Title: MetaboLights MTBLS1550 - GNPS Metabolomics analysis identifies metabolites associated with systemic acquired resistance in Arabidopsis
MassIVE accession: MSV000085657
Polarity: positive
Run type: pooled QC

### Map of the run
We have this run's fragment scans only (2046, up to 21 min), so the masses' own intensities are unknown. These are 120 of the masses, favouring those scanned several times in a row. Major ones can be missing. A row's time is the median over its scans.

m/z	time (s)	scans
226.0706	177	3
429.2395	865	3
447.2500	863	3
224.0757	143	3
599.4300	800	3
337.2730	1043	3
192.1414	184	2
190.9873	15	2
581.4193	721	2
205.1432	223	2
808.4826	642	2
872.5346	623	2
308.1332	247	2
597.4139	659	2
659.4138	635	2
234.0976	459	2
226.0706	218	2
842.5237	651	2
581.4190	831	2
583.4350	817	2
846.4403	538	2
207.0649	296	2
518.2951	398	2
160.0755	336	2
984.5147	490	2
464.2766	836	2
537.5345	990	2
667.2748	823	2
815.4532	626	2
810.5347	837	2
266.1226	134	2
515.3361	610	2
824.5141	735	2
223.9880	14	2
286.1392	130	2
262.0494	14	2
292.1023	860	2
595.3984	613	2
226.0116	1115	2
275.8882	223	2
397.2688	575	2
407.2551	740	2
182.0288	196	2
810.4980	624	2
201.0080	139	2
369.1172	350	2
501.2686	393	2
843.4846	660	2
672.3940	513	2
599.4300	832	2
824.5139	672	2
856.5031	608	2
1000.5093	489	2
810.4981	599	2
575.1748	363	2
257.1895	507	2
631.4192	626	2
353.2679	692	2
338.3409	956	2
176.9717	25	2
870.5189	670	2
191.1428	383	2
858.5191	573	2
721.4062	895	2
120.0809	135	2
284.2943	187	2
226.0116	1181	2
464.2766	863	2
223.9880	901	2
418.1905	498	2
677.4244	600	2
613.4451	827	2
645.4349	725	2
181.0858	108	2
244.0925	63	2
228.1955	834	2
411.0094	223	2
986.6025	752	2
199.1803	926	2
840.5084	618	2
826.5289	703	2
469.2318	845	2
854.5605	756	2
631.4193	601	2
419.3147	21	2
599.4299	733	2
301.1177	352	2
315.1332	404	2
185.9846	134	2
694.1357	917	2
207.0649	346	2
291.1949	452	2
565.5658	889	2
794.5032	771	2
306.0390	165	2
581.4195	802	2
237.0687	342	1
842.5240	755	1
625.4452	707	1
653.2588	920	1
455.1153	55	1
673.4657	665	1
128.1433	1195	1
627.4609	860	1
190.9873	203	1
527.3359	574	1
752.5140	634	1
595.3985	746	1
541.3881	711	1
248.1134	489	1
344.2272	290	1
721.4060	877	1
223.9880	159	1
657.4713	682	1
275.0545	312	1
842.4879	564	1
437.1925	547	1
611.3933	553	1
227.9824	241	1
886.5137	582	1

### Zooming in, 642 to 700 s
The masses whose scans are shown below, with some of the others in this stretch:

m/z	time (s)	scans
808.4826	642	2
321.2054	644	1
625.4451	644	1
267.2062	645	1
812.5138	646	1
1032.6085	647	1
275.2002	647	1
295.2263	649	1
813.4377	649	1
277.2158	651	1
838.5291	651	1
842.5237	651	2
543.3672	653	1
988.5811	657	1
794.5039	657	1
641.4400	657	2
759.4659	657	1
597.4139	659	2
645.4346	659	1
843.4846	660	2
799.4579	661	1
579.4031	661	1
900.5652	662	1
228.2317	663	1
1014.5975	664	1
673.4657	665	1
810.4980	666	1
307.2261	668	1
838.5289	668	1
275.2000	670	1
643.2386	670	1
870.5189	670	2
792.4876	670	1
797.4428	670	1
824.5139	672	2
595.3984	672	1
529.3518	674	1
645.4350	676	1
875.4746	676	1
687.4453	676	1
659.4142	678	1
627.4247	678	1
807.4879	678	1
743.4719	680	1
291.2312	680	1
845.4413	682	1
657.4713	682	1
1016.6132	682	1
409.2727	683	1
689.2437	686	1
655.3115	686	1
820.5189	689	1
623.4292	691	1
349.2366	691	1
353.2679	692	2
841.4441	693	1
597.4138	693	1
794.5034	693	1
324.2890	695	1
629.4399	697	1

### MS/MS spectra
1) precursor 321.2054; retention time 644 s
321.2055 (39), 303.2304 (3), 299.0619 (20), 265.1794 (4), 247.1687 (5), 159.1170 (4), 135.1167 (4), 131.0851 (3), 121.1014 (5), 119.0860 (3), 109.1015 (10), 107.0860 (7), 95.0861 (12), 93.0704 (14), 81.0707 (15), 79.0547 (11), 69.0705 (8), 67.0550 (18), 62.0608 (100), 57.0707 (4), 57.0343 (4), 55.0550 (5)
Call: Peaks explained: 81.0707 C6H9+, 67.0550 C5H7+. Ion formula C19H29O4+; adduct and structure open.

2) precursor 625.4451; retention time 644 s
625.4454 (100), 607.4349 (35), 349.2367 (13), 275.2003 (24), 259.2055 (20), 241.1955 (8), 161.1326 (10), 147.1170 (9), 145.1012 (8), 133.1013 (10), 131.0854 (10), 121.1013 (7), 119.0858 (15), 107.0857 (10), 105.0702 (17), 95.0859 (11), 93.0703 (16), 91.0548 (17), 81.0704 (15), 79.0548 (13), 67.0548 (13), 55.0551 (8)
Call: Assigned ions: 607.4349 C39H59O5+, 275.2003 C18H27O2+, 259.2055 C18H27O+, 105.0702 C8H9+, 93.0703 C7H9+, 91.0548 C7H7+. Ion formula probably C39H61O6+. Estimated probability 0.81.

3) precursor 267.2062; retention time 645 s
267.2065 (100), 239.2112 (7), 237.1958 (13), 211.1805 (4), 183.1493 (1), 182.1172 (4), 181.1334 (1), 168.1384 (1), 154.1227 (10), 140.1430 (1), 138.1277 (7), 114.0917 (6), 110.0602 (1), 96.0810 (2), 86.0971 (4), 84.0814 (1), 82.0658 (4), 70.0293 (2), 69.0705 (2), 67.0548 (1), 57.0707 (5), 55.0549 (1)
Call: Mass differences fit CO to 239.2112, CH2O to 237.1958. Fragments: 239.2112 C14H27N2O+, 237.1958 C14H25N2O+, 154.1227 C9H16NO+, 138.1277 C9H16N+, 114.0917 C6H12NO+, 57.0707 C4H9+. Ion formula probably C15H27N2O2+. Estimated probability 0.71.

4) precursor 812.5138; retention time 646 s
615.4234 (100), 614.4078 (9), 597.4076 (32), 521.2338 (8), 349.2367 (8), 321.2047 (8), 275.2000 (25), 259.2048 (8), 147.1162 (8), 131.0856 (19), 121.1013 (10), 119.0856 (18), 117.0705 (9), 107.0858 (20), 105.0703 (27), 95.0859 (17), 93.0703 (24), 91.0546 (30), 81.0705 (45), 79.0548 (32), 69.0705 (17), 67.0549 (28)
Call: Small ions: 105.0703 C8H9+, 91.0546 C7H7+, 81.0705 C6H9+, 79.0548 C6H7+, 67.0549 C5H7+.

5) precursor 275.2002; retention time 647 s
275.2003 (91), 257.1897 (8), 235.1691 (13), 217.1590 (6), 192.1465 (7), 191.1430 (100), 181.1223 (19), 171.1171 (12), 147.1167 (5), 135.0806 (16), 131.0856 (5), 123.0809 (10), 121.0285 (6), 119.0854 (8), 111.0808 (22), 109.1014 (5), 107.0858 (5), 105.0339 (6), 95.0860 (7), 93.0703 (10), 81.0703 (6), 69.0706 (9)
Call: Assigned ions: 191.1430 C13H19O+, 111.0808 C7H11O+. Ion formula C18H27O2+; adduct and structure open. Estimated probability 1.00.

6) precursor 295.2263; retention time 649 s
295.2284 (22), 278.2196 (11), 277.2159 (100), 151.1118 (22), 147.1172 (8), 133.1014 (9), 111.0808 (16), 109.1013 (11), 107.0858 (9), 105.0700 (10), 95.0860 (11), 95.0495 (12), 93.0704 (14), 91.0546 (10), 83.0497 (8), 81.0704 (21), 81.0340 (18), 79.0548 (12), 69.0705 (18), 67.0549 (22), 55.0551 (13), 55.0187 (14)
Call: Mass differences fit H2O to 277.2159. Peaks explained: 277.2159 C18H29O2+, 151.1118 C10H15O+, 81.0704 C6H9+, 67.0549 C5H7+. A weak lead: FA 18:3;O, C18H30O3, [M+H]+. Estimated probability 0.55.

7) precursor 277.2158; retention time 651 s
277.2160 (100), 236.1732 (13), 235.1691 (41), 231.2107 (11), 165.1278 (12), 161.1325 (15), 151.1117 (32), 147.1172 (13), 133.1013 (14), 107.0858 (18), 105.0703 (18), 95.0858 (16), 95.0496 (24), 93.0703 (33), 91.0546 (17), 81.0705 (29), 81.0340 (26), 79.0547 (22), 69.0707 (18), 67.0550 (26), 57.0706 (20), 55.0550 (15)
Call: Comes out with scan 6, and together they fit one molecule, C18H30O3, as [M+H]+ there and [M+H-H2O]+ here. That would make the ion C18H29O2+.

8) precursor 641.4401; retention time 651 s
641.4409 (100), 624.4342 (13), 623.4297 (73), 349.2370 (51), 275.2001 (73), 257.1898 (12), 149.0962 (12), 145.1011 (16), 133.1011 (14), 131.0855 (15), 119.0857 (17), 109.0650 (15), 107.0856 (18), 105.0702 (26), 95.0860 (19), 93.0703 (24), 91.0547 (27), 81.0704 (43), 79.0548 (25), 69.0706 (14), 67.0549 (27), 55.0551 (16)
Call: Fragments: 623.4297 C39H59O6+, 349.2370 C21H33O4+, 275.2001 C18H27O2+, 91.0547 C7H7+, 81.0704 C6H9+, 67.0549 C5H7+. C39H61O7+; most likely C39H60O7 as [M+H]+. No structure assigned. Estimated probability 0.70.
Chance of each structure for C39H60O7 [M+H]+: CCC=CCC1C(=O)C=CC1CCCCCCCC(=O)OCC(CO)OC(=O)CCCCCCCC1C=CC(=O)C1CC=CCC (in silico) (0.13); CCC=CCC1C(=O)C=CC1CCCCCCCC(=O)OCC(O)COC(=O)CCCCCCCC1C=CC(=O)C1CC=CCC (in silico) (0.04); none of these (0.83)

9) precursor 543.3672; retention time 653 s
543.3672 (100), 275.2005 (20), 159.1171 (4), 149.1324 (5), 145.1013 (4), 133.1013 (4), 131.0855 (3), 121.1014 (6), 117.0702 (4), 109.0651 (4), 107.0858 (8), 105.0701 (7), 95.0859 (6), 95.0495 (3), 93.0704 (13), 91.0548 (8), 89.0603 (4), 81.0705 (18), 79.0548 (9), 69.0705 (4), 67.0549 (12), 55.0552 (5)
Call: Fragments: 275.2005 C18H27O2+, 81.0705 C6H9+. Ion formula C33H51O6+; adduct and structure open. Estimated probability 0.95.

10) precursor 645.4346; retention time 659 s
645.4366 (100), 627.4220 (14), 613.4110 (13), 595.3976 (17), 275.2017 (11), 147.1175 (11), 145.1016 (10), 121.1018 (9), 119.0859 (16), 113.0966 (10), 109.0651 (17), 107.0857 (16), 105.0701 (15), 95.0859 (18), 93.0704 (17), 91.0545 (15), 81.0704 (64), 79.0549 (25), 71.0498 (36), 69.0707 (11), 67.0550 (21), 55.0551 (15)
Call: Fragment formulas: 95.0859 C7H11+, 93.0704 C7H9+, 81.0704 C6H9+, 79.0549 C6H7+, 71.0498 C4H7O+, 67.0550 C5H7+. Ion formula C38H61O8+; adduct and structure open. Estimated probability 0.93.

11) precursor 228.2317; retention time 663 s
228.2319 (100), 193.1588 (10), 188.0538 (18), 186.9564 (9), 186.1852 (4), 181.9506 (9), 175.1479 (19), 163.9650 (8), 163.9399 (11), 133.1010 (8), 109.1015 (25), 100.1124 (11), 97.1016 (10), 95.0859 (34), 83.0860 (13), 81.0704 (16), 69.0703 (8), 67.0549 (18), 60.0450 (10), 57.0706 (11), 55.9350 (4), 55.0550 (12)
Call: Peaks explained: 109.1015 C8H13+, 95.0859 C7H11+. C14H30NO+; most likely C14H29NO as [M+H]+. No structure assigned. Estimated probability 0.91.
Chance of each structure for C14H29NO [M+H]+: 2-aminotetradec-3-en-1-ol, CCCCCCCCCCC=CC(N)CO (0.26); none of these (0.74)

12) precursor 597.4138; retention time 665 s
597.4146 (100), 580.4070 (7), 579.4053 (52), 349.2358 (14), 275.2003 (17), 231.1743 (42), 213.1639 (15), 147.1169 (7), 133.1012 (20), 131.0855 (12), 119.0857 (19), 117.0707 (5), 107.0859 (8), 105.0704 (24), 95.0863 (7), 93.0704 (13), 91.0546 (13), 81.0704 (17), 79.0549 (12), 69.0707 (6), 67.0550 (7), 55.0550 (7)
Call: Assigned product ions: 579.4053 C37H55O5+, 231.1743 C16H23O+, 133.1012 C10H13+, 105.0704 C8H9+. Level 4: C37H57O6+.

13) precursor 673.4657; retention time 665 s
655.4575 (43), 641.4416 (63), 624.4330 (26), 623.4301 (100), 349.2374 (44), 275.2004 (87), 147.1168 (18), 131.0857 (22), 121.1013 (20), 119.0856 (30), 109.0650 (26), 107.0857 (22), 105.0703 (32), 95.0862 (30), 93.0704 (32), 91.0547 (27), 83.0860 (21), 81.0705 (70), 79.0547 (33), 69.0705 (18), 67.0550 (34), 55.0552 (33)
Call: Fragment formulas: 641.4416 C39H61O7+, 623.4301 C39H59O6+, 275.2004 C18H27O2+, 81.0705 C6H9+. Ion formula C40H65O8+; adduct and structure open. Estimated probability 0.96.

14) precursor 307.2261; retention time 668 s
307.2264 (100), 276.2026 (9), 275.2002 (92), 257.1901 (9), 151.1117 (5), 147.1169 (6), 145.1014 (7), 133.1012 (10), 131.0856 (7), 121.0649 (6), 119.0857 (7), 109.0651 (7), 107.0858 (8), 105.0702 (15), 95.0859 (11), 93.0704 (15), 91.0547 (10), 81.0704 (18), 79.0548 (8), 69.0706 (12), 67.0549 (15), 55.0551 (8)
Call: Fragments: 275.2002 C18H27O2+, 81.0704 C6H9+. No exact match. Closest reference: FA 18:2;O3 ([M+H-2H2O]+ 293.2111), shifted by +14.0157 (+CH2). Ion formula C19H31O3+. Most simply one more CH2 (methylated form or homolog), position undetermined. Treat the relationship as a lead only.

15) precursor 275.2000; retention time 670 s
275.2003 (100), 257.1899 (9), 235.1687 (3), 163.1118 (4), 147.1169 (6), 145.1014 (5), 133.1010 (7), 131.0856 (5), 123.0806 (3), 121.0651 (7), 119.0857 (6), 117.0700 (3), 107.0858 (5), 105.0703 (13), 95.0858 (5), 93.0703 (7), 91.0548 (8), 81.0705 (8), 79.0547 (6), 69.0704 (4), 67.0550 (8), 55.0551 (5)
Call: Ion formula C18H27O2+; adduct and structure open. Estimated probability 1.00. Likely class: Fatty Acyls.

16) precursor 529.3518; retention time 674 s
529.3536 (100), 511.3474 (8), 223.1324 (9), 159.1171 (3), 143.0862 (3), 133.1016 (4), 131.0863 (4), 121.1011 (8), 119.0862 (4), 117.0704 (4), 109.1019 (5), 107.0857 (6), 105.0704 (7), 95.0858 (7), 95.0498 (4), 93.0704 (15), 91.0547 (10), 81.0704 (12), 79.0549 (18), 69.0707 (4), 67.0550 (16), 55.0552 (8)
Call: Assigned product ions: 223.1324 C13H19O3+, 93.0704 C7H9+, 91.0547 C7H7+, 81.0704 C6H9+, 79.0549 C6H7+, 67.0550 C5H7+. Ion formula C32H49O6+; adduct and structure open. Estimated probability 0.98.

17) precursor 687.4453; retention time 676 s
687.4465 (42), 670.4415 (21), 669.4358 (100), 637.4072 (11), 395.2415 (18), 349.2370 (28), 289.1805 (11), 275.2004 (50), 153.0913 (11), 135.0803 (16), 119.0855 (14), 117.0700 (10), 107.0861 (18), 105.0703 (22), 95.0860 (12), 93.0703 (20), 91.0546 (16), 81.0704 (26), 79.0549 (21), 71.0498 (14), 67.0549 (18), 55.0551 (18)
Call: Mass differences fit H2O to 669.4358. Assigned ions: 669.4358 C40H61O8+, 349.2370 C21H33O4+, 275.2004 C18H27O2+, 81.0704 C6H9+. Ion formula probably C40H63O9+. Estimated probability 0.52.

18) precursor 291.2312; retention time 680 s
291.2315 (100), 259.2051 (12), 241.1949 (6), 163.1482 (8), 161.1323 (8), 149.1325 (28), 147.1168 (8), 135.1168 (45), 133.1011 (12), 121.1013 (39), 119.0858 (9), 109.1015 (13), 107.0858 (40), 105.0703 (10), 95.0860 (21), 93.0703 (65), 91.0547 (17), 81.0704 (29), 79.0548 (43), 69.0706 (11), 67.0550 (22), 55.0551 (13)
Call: Peaks explained: 135.1168 C10H15+, 121.1013 C9H13+, 107.0858 C8H11+, 93.0703 C7H9+, 81.0704 C6H9+, 79.0548 C6H7+. Ion formula C19H31O2+; adduct and structure open. Estimated probability 1.00. Likely class: Fatty Acyls.

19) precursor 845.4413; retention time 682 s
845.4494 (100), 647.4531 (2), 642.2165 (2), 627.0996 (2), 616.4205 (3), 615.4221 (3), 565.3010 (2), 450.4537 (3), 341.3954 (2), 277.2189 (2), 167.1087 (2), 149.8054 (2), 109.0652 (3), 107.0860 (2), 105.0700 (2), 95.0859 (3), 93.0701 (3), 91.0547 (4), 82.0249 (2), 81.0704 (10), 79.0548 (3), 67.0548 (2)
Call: Small ions: 109.0652 C7H9O+, 93.0701 C7H9+, 91.0547 C7H7+, 81.0704 C6H9+, 79.0548 C6H7+.

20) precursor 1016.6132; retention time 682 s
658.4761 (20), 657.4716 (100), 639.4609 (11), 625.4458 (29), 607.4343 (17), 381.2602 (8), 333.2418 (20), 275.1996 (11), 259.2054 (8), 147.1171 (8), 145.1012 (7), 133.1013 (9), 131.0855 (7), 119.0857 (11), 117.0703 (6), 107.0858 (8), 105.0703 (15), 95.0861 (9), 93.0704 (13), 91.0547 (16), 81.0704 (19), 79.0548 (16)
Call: Assigned ions: 657.4716 C40H65O7+, 625.4458 C39H61O6+, 105.0703 C8H9+, 91.0547 C7H7+, 81.0704 C6H9+, 79.0548 C6H7+. Ion formula probably C52H90NO18+. Estimated probability 0.65.

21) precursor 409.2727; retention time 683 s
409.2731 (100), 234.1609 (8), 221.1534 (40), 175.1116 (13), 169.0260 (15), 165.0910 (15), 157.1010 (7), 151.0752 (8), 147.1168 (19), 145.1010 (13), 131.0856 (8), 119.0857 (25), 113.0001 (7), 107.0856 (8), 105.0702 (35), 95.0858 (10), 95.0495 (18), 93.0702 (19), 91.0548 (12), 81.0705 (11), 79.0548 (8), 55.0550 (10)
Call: Assigned ions: 221.1534 C14H21O2+, 105.0702 C8H9+. Ion formula C27H37O3+; adduct and structure open. Estimated probability 0.99.

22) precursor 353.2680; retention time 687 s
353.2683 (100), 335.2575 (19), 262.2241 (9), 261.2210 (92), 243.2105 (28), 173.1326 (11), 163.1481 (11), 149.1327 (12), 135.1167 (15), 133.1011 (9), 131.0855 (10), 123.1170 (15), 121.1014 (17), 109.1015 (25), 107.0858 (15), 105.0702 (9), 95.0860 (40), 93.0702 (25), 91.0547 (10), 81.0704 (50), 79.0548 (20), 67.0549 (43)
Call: Assigned product ions: 261.2210 C18H29O+, 81.0704 C6H9+, 67.0549 C5H7+. Lipid MG 18:3 (C21H36O4, [M+H]+); chains and positions are not fixed. Estimated probability 0.93.

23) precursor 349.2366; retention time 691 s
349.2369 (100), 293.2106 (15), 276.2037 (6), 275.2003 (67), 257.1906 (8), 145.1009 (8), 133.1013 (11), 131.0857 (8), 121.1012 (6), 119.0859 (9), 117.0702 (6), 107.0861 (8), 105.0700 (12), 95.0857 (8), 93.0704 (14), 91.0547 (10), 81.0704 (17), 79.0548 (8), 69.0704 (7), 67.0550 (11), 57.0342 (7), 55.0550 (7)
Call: Fragments: 275.2003 C18H27O2+, 133.1013 C10H13+, 105.0700 C8H9+, 93.0704 C7H9+, 81.0704 C6H9+, 67.0550 C5H7+. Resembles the [M+H-2H2O]+ spectrum of FA 18:2;O3 (m/z 293.2111); the precursor differs by +C3H4O. Ion formula C21H33O4+. The scaffold is a hypothesis.

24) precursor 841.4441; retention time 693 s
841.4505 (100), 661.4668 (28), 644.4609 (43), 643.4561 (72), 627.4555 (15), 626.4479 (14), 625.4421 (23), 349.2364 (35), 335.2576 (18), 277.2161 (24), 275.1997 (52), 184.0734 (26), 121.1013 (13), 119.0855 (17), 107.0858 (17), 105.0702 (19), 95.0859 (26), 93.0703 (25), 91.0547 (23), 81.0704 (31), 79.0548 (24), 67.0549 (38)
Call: Small ions: 95.0859 C7H11+, 93.0703 C7H9+, 81.0704 C6H9+, 79.0548 C6H7+, 67.0549 C5H7+.

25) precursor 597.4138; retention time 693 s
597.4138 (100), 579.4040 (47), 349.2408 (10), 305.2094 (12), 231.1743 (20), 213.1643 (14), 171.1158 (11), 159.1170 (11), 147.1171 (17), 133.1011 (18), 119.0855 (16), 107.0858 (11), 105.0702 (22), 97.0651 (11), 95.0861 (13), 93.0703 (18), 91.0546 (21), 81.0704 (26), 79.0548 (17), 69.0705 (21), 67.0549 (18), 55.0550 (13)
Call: Fragments: 579.4040 C37H55O5+, 105.0702 C8H9+, 91.0546 C7H7+, 81.0704 C6H9+. The ion is best explained as C37H57O6+.

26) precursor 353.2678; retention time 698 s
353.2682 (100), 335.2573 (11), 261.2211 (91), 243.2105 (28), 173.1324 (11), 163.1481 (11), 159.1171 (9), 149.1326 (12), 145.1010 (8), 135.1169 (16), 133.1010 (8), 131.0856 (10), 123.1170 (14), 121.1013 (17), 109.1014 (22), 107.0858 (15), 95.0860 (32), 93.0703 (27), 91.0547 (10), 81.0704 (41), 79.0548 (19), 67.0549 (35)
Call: Peaks explained: 261.2211 C18H29O+, 95.0860 C7H11+, 81.0704 C6H9+, 67.0549 C5H7+. Lipid MG 18:3 (C21H36O4, [M+H]+); chains and positions are not fixed. Estimated probability 0.93.

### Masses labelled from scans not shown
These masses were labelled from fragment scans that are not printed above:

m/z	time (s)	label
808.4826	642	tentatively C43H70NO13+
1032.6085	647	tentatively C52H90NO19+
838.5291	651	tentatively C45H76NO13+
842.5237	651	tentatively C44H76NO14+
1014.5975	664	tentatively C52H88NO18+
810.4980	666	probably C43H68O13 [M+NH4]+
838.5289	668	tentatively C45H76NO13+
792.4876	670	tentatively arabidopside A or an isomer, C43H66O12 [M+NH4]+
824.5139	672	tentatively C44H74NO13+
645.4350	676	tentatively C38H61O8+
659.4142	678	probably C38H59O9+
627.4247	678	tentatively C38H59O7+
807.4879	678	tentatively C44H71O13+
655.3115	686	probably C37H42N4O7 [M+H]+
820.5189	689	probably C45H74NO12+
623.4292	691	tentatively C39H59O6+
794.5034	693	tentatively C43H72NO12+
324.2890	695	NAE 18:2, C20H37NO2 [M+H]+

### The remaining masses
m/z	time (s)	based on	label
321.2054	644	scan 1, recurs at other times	probably C19H29O4+ (perhaps background, or a peak's tail)
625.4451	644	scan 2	tentatively C39H61O6+
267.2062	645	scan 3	tentatively C15H27N2O2+
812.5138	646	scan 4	unassigned
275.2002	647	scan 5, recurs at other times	C18H27O2+ (perhaps background, or a peak's tail)
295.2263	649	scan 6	tentatively FA 18:3;O, C18H30O3 [M+H]+
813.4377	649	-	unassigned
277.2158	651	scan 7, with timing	probably [M+H-H2O]+ of the molecule that gives 295.2263 (tentatively FA 18:3;O)
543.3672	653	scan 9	C33H51O6+
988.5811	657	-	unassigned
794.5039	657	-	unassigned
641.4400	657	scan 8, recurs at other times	probably C39H60O7 [M+H]+ (perhaps background, or a peak's tail)
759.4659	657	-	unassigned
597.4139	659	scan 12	C37H57O6+
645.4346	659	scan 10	C38H61O8+
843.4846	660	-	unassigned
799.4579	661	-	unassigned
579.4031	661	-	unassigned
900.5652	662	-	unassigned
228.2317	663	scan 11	probably C14H29NO [M+H]+
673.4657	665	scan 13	C40H65O8+
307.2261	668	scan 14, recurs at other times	C19H31O3+ (perhaps background, or a peak's tail)
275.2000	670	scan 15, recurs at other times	C18H27O2+ (perhaps background, or a peak's tail)
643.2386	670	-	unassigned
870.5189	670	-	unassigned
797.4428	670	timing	probably [M+Na]+ of the molecule that gives 792.4876 (tentatively arabidopside A or an isomer)
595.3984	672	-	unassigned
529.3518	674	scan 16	C32H49O6+
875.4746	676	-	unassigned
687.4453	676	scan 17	tentatively C40H63O9+
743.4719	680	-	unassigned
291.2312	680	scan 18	C19H31O2+
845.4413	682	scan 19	unassigned
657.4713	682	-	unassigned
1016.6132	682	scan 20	tentatively C52H90NO18+
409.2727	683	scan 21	C27H37O3+
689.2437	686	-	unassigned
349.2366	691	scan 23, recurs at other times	C21H33O4+ (perhaps background, or a peak's tail)
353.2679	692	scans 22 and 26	MG 18:3, C21H36O4 [M+H]+
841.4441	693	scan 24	unassigned
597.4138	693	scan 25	C37H57O6+
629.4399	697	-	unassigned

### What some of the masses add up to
- At 649 s, 2 masses probably come from one molecule, tentatively FA 18:3;O (C18H30O3): 295.2263 [M+H]+ and 277.2158 [M+H-H2O]+.
- At 670 s, 2 masses probably come from one molecule, tentatively arabidopside A or an isomer (C43H66O12): 792.4876 [M+NH4]+ and 797.4428 [M+Na]+.